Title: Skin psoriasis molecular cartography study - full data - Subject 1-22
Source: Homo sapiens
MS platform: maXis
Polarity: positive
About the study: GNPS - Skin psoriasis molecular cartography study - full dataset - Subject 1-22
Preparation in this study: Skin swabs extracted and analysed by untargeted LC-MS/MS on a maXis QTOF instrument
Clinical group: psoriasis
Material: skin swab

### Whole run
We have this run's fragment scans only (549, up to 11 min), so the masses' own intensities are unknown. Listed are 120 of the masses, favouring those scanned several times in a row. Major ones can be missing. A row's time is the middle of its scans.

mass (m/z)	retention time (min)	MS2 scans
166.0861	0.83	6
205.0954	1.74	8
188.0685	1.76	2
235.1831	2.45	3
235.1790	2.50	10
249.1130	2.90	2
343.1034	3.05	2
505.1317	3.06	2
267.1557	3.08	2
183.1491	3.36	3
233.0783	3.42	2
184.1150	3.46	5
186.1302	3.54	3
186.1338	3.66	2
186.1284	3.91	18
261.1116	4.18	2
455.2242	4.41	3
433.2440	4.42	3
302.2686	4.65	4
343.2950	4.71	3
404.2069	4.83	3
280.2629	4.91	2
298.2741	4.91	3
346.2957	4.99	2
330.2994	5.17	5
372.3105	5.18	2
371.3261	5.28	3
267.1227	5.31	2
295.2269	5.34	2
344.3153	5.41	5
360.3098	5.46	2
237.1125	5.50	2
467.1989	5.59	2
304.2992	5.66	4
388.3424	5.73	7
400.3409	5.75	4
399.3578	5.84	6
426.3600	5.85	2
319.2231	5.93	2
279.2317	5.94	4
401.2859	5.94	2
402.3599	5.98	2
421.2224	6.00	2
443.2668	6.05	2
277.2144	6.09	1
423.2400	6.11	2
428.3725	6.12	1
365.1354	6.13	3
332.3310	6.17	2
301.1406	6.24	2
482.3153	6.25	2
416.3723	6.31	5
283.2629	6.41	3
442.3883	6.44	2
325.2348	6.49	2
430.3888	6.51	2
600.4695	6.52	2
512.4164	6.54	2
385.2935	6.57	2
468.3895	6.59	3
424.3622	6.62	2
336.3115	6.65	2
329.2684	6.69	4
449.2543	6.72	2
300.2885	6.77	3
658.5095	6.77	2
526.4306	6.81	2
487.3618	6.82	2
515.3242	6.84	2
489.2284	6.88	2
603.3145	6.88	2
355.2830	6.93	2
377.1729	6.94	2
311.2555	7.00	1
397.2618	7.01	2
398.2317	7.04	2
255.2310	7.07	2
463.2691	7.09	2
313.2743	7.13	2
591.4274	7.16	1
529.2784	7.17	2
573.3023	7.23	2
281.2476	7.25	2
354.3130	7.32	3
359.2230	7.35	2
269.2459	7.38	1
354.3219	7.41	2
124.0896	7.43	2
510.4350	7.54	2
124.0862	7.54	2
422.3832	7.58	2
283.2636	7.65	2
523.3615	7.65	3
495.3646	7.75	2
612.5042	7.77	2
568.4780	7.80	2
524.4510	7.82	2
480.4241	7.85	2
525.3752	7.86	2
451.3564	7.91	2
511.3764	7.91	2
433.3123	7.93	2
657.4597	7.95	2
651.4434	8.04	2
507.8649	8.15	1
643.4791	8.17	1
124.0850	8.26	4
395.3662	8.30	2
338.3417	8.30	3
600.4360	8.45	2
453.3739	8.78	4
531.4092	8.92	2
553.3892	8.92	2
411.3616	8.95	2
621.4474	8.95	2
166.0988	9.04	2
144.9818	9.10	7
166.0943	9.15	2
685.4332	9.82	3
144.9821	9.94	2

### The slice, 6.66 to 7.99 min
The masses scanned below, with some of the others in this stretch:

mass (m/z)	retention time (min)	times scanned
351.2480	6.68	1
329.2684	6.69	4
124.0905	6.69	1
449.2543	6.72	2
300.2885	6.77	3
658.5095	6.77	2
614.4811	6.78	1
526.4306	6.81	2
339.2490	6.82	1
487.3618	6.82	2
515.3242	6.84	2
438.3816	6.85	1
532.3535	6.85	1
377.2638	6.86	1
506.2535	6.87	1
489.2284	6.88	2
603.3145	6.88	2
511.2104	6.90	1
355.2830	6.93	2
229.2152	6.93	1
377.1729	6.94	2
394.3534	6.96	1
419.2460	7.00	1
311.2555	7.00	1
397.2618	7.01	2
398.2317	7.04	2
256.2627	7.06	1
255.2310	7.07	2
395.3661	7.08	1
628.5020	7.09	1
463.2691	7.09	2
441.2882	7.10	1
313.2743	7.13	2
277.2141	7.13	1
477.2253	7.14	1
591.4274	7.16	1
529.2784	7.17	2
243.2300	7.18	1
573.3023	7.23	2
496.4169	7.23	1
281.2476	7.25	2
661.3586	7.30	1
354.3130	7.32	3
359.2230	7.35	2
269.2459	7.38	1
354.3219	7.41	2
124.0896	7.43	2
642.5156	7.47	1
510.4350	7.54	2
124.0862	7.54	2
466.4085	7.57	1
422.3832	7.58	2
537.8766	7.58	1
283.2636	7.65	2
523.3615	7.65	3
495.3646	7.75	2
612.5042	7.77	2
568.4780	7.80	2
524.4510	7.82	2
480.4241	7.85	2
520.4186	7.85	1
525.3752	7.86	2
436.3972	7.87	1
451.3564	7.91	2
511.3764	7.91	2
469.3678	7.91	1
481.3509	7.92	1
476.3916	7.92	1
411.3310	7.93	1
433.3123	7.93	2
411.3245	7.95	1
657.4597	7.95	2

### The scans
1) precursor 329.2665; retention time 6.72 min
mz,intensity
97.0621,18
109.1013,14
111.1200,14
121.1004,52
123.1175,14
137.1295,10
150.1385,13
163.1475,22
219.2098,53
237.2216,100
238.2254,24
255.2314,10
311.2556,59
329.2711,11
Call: The ion is C19H37O4+. (p = 1.00).
Annotated peaks:
- 329.2711 C19H37O4+ precursor
- 311.2556 C19H35O3+
- 255.2314 C16H31O2+
- 237.2216 C16H29O+
- 219.2098 C16H27+
- 163.1475 C12H19+
- 123.1175 C9H15+
- 121.1004 C9H13+
- 109.1013 C8H13+

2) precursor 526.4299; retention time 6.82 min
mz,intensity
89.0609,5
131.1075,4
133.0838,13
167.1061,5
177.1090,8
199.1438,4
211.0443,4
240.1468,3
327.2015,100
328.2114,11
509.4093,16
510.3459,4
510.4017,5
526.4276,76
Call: C27H60NO8+; most likely C27H56O8 as [M+NH4]+. No structure assigned. (p = 0.84). Likely class: Organooxygen compounds. A better scan would help confirm this.
Annotated peaks:
- 526.4276 C27H60NO8+ precursor
- 510.4017 C26H56NO8+
- 327.2015 C14H31O8+
- 167.1061 C10H15O2+
- 131.1075 C7H15O2+
Chance of each structure for C27H56O8 [M+NH4]+:
- CCCCCCCCCCCCCOCCOCCOCCOCCOCCOCCOCCO 0.18
- CC(C)CCCCCCCCCCOCCOCCOCCOCCOCCOCCOCCO 0.13
- something else 0.69

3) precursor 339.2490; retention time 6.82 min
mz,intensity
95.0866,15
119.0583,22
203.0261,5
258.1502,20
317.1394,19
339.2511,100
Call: Best ion formula, uncertain: C18H36NaO4+. A better scan would help confirm this.

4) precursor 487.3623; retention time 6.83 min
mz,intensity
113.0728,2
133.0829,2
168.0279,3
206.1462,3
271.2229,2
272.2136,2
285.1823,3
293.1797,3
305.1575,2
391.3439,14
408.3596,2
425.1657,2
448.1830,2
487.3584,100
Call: Best ion formula, uncertain: C25H52NaO7+. This ion alone may not settle the call.

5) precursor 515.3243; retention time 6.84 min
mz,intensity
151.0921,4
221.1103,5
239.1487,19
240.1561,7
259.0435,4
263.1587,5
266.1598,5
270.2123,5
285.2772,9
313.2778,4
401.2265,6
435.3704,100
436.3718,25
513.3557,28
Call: Best ion formula, uncertain: C24H51O9S+. A better scan would help confirm this. (p = 0.73).
Annotated peaks:
- 435.3704 C24H51O6+
- 285.2772 C18H37O2+
- 239.1487 C10H23O6+
Chance of each structure for C24H50O9S [M+H]+:
- CCCCCCCCCCCCCCOCCOCCOCCOCCOCCOS(=O)(=O)O 0.27
- CCCCCCCCCCOCCCOCCCOCCCOCCCOCCOS(=O)(=O)O 0.08
- something else 0.65

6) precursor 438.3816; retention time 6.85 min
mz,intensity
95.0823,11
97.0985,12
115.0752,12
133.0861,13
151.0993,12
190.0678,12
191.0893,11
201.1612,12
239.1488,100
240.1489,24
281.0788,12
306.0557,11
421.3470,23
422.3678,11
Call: Best ion formula, uncertain: C23H52NO6+. A better scan would help confirm this.

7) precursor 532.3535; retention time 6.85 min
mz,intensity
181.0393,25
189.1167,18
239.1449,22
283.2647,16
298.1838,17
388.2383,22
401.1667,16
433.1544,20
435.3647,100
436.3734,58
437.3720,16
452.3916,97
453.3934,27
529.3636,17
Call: Best ion formula, uncertain: C24H54NO9S+. A better scan would help confirm this.

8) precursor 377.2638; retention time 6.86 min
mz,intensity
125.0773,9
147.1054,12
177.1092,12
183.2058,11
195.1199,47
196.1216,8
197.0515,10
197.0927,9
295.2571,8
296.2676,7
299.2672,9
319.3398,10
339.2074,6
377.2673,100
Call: Best ion formula, uncertain: C21H38NaO4+. This ion alone may not settle the call.

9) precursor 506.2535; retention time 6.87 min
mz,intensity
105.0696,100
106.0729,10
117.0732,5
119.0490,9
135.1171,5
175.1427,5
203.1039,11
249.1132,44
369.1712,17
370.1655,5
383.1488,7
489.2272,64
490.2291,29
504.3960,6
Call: C30H36NO6+; most likely C30H32O6 as [M+NH4]+. No structure assigned. (p = 0.89).
Annotated peaks:
- 489.2272 C30H33O6+
- 383.1488 C22H23O6+
- 370.1655 C21H24NO5+
- 369.1712 C22H25O5+
- 249.1132 C14H17O4+
- 135.1171 C10H15+
- 119.0490 C8H7O+
- 105.0696 C8H9+
Chance of each structure for C30H32O6 [M+NH4]+:
- Cc1ccc(C2OCC(C3OC(c4ccc(C)cc4)OC4COC(c5ccc(C)cc5)OC43)O2)cc1 0.22
- something else 0.78

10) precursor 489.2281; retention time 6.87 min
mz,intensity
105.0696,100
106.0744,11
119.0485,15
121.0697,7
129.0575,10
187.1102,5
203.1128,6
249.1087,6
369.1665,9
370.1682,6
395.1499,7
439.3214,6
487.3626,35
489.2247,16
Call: Elutes with scan 9, and the two masses fit one molecule, C30H32O6, as [M+NH4]+ there and [M+H]+ here. The ion is then C30H33O6+.
Annotated peaks:
- 489.2247 C30H33O6+ precursor
- 395.1499 C23H23O6+
- 369.1665 C22H25O5+
- 187.1102 C13H15O+
- 119.0485 C8H7O+
- 105.0696 C8H9+

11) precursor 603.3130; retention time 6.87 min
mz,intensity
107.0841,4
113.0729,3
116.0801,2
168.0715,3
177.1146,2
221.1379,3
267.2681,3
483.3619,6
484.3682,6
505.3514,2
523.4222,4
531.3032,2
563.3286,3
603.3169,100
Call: Unassigned.

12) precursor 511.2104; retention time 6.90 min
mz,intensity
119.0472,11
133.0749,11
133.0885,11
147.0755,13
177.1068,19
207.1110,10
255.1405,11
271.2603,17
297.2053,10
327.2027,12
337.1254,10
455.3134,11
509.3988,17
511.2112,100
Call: Comes out with scan 9, and the two masses fit one molecule, C30H32O6, as [M+NH4]+ there and [M+Na]+ here. The ion is then C30H32NaO6+.

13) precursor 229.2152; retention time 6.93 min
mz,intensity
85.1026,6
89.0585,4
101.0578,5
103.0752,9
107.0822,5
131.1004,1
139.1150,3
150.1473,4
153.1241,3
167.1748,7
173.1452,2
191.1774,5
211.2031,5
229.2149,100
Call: C14H29O2+; most likely C14H28O2 as [M+H]+. No structure assigned.

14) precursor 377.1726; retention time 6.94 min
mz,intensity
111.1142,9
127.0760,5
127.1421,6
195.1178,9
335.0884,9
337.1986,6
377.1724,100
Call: Best ion formula, uncertain: C22H26NaO4+.

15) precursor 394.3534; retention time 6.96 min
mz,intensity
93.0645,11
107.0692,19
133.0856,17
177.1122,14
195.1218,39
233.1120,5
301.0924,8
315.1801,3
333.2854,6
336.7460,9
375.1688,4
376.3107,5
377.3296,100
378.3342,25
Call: Best ion formula, uncertain: C21H48NO5+. A better scan would help confirm this.

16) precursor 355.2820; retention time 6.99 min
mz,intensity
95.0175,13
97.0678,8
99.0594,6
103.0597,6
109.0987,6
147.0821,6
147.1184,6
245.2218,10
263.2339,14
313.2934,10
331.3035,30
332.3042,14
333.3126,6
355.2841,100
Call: Best ion formula, uncertain: C21H39O4+. A better scan would help confirm this.

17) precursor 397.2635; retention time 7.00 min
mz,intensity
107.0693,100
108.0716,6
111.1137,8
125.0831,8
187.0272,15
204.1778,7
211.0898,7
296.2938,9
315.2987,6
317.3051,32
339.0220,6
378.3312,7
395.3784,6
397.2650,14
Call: Tentatively 2-(2-pentadecoxyethoxy)ethyl hydrogen sulfate, CCCCCCCCCCCCCCCOCCOCCOS(=O)(=O)O or a related isomer (C19H40O6S, [M+H]+). A better scan would help confirm this. (p = 0.55).
Annotated peaks:
- 397.2650 C19H41O6S+ precursor
- 317.3051 C19H41O3+
- 187.0272 C4H11O6S+
- 107.0693 C4H11O3+

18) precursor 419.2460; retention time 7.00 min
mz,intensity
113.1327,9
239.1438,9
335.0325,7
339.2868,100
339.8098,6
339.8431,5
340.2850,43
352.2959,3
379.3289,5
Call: Elutes with scan 17, and the two masses fit one molecule, C19H40O6S, as [M+H]+ there and [M+Na]+ here. The ion is then C19H40NaO6S+.
Annotated peaks:
- 339.2868 C19H40NaO3+
- 239.1438 C12H24NaOS+
- 113.1327 C8H17+
Chance of each structure for C19H40O6S [M+Na]+:
- [(2R)-3-hexadecoxy-2-hydroxypropyl] hydrogen sulfate, CCCCCCCCCCCCCCCCOCC(O)COS(=O)(=O)O 0.08
- 2-(2-pentadecoxyethoxy)ethyl hydrogen sulfate, CCCCCCCCCCCCCCCOCCOCCOS(=O)(=O)O 0.07
- 1,3-bis(2-ethylhexoxy)propan-2-yl hydrogen sulfate, CCCCC(CC)COCC(COCC(CC)CCCC)OS(=O)(=O)O 0.06
- 1,3-bis(6-methylheptoxy)propan-2-yl hydrogen sulfate, CC(C)CCCCCOCC(COCCCCCC(C)C)OS(=O)(=O)O 0.03
- something else 0.76

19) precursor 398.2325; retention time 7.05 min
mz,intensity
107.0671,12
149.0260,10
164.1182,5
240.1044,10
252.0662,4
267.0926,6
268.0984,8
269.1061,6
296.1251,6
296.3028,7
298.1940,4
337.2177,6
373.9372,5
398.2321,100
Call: Best ion formula, uncertain: C24H32NO4+.

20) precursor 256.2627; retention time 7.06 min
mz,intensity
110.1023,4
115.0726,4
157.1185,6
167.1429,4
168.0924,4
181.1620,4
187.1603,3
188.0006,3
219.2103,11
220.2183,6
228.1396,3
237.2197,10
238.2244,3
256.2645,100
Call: Best ion formula, uncertain: C16H34NO+. A better scan would help confirm this.

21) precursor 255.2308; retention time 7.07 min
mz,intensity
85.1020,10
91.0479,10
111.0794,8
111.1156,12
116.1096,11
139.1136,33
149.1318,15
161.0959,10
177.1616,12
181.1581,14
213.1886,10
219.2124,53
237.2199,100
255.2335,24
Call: C16H31O2+; most likely C16H30O2 as [M+H]+. No structure assigned. (p = 0.83).
Annotated peaks:
- 255.2335 C16H31O2+ precursor
- 237.2199 C16H29O+
- 181.1581 C12H21O+
- 111.1156 C8H15+
- 111.0794 C7H11O+
- 85.1020 C6H13+

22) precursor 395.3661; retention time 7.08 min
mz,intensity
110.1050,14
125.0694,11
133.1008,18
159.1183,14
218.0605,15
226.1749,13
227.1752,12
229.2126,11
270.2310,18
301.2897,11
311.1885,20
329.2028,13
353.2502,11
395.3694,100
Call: Best ion formula, uncertain: C29H47+. A better scan would help confirm this.

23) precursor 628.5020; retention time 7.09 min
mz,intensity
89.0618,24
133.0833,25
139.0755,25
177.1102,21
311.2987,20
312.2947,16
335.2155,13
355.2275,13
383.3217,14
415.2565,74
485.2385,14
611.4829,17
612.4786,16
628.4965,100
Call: Best ion formula, uncertain: C32H70NO10+. A better scan would help confirm this.

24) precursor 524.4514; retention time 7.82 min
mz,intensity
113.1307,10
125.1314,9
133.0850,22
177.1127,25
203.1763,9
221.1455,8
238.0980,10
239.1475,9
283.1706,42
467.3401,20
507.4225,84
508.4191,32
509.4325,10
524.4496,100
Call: Best ion formula, uncertain: C28H62NO7+. (p = 0.68).
Annotated peaks:
- 524.4496 C28H62NO7+ precursor
- 508.4191 C27H58NO7+
- 507.4225 C28H59O7+
- 239.1475 C10H23O6+
- 125.1314 C9H17+

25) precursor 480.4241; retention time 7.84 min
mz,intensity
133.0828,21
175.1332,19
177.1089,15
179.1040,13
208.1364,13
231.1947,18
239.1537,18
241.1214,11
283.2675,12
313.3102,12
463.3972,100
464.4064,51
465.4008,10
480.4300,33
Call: The ion is C26H58NO6+. A better scan would help confirm this.

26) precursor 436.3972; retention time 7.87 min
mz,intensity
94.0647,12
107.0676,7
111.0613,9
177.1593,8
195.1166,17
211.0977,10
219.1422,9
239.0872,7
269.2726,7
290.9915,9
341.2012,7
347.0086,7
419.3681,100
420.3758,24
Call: The ion is C24H54NO5+. A better scan would help confirm this.

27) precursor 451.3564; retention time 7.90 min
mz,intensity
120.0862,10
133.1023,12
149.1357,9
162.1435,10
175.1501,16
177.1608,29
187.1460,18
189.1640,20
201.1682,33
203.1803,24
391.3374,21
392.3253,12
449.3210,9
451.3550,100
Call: The ion is C31H47O2+.

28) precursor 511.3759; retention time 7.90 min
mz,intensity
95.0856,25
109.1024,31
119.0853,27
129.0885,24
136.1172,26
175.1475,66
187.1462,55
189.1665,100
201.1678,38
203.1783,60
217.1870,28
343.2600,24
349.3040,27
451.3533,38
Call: The ion is C33H51O4+. Some main peaks are unassigned, so the spectrum may be mixed.

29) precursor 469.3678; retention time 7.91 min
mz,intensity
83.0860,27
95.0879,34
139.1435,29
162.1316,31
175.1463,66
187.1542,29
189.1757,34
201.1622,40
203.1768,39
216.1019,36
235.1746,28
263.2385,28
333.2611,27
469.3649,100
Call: Best ion formula, uncertain: C31H49O3+. Some main peaks are unassigned, so the spectrum may be mixed.

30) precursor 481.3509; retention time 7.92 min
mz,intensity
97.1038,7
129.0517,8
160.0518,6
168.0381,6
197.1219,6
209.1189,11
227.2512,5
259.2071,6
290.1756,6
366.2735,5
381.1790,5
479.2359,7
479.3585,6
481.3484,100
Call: The ion is C26H50NaO6+. This ion alone may not settle the call.

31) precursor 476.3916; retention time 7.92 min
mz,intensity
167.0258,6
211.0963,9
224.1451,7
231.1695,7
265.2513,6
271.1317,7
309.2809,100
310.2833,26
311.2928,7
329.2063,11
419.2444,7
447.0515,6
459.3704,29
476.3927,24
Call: The ion is C26H54NO6+. Some main peaks are unassigned, so the spectrum may be mixed.

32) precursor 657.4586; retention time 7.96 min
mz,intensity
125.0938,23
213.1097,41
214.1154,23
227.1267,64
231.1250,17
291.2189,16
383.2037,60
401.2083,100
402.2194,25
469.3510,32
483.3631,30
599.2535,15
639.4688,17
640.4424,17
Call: The ion is C36H65O10+. A better scan would help confirm this. Some main peaks are unassigned, so the spectrum may be mixed.

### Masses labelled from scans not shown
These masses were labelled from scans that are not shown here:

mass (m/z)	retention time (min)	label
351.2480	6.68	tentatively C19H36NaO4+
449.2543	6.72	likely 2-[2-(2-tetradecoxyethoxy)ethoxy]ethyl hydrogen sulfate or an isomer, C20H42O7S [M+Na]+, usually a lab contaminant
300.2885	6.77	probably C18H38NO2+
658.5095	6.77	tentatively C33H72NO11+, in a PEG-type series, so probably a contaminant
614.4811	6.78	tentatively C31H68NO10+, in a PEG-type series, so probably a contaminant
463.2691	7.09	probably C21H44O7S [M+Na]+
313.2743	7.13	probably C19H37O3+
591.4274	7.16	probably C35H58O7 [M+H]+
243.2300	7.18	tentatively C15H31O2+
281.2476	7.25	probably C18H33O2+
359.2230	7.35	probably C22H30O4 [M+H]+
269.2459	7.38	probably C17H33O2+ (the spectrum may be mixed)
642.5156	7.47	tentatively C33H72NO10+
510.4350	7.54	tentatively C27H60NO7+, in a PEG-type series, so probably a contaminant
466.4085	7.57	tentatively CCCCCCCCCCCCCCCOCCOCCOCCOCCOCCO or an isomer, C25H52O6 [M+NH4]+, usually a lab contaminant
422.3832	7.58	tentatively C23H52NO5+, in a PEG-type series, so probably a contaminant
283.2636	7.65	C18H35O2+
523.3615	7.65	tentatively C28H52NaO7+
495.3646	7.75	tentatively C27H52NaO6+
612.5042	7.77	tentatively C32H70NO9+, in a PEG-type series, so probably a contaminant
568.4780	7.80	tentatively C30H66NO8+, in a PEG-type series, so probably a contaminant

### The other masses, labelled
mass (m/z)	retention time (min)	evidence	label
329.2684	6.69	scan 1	C19H37O4+
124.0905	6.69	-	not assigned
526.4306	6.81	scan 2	probably C27H56O8 [M+NH4]+, in a PEG-type series, so probably a contaminant
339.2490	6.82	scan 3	tentatively C18H36NaO4+
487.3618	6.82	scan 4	tentatively C25H52NaO7+
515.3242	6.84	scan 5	tentatively C24H51O9S+
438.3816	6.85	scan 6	tentatively C23H52NO6+
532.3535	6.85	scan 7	tentatively C24H54NO9S+
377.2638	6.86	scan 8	tentatively C21H38NaO4+
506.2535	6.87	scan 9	probably C30H32O6 [M+NH4]+
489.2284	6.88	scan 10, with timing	probably [M+H]+ of the molecule that gives 506.2535 (C30H32O6)
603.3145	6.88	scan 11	not assigned
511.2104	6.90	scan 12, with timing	probably [M+Na]+ of the molecule that gives 506.2535 (C30H32O6)
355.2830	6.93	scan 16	tentatively C21H39O4+
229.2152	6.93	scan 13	probably C14H28O2 [M+H]+
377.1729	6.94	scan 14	tentatively C22H26NaO4+
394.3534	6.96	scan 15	tentatively C21H48NO5+
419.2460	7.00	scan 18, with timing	probably [M+Na]+ of the molecule that gives 397.2618 (C19H40O6S), usually a lab contaminant
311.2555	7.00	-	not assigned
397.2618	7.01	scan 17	tentatively 2-(2-pentadecoxyethoxy)ethyl hydrogen sulfate or an isomer, C19H40O6S [M+H]+, usually a lab contaminant
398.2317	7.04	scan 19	tentatively C24H32NO4+
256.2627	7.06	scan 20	tentatively C16H34NO+
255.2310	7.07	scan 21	probably C16H30O2 [M+H]+
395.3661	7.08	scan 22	tentatively C29H47+
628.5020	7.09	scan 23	tentatively C32H70NO10+, in a PEG-type series, so probably a contaminant
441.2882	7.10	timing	probably [M+H]+ of the molecule that gives 463.2691 (C21H44O7S)
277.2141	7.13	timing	probably [M+Na]+ of the molecule that gives 255.2310 (C16H30O2)
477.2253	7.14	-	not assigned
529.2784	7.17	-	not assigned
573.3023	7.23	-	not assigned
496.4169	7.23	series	probably an ethoxylated polymer, one of a series 44.026 Da apart in neutral mass
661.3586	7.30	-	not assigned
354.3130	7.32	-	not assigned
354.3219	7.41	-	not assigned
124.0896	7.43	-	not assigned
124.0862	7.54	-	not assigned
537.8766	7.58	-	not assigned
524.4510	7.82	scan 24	tentatively C28H62NO7+, in a PEG-type series, so probably a contaminant
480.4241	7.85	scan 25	probably C26H58NO6+, in a PEG-type series, so probably a contaminant
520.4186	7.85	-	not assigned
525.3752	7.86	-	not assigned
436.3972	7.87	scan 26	probably C24H54NO5+, in a PEG-type series, so probably a contaminant
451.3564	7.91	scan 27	probably C31H47O2+
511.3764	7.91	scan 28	probably C33H51O4+ (the spectrum may be mixed)
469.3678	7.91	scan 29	tentatively C31H49O3+ (the spectrum may be mixed)
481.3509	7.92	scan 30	probably C26H50NaO6+
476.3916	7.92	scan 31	probably C26H54NO6+ (the spectrum may be mixed)
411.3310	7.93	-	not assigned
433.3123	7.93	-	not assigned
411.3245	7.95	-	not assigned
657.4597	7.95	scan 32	probably C36H65O10+ (the spectrum may be mixed)

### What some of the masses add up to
- At 6.87 min, 3 masses probably come from one molecule, C30H32O6: 506.2535 [M+NH4]+, 489.2284 [M+H]+ and 511.2104 [M+Na]+.
- At 7.01 min, 2 masses probably come from one molecule, tentatively 2-(2-pentadecoxyethoxy)ethyl hydrogen sulfate or an isomer (C19H40O6S), usually a lab contaminant: 397.2618 [M+H]+ and 419.2460 [M+Na]+.
- At 7.07 min, 2 masses probably come from one molecule, C16H30O2: 255.2310 [M+H]+ and 277.2141 [M+Na]+.
- At 7.09 min, 2 masses probably come from one molecule, C21H44O7S: 463.2691 [M+Na]+ and 441.2882 [M+H]+.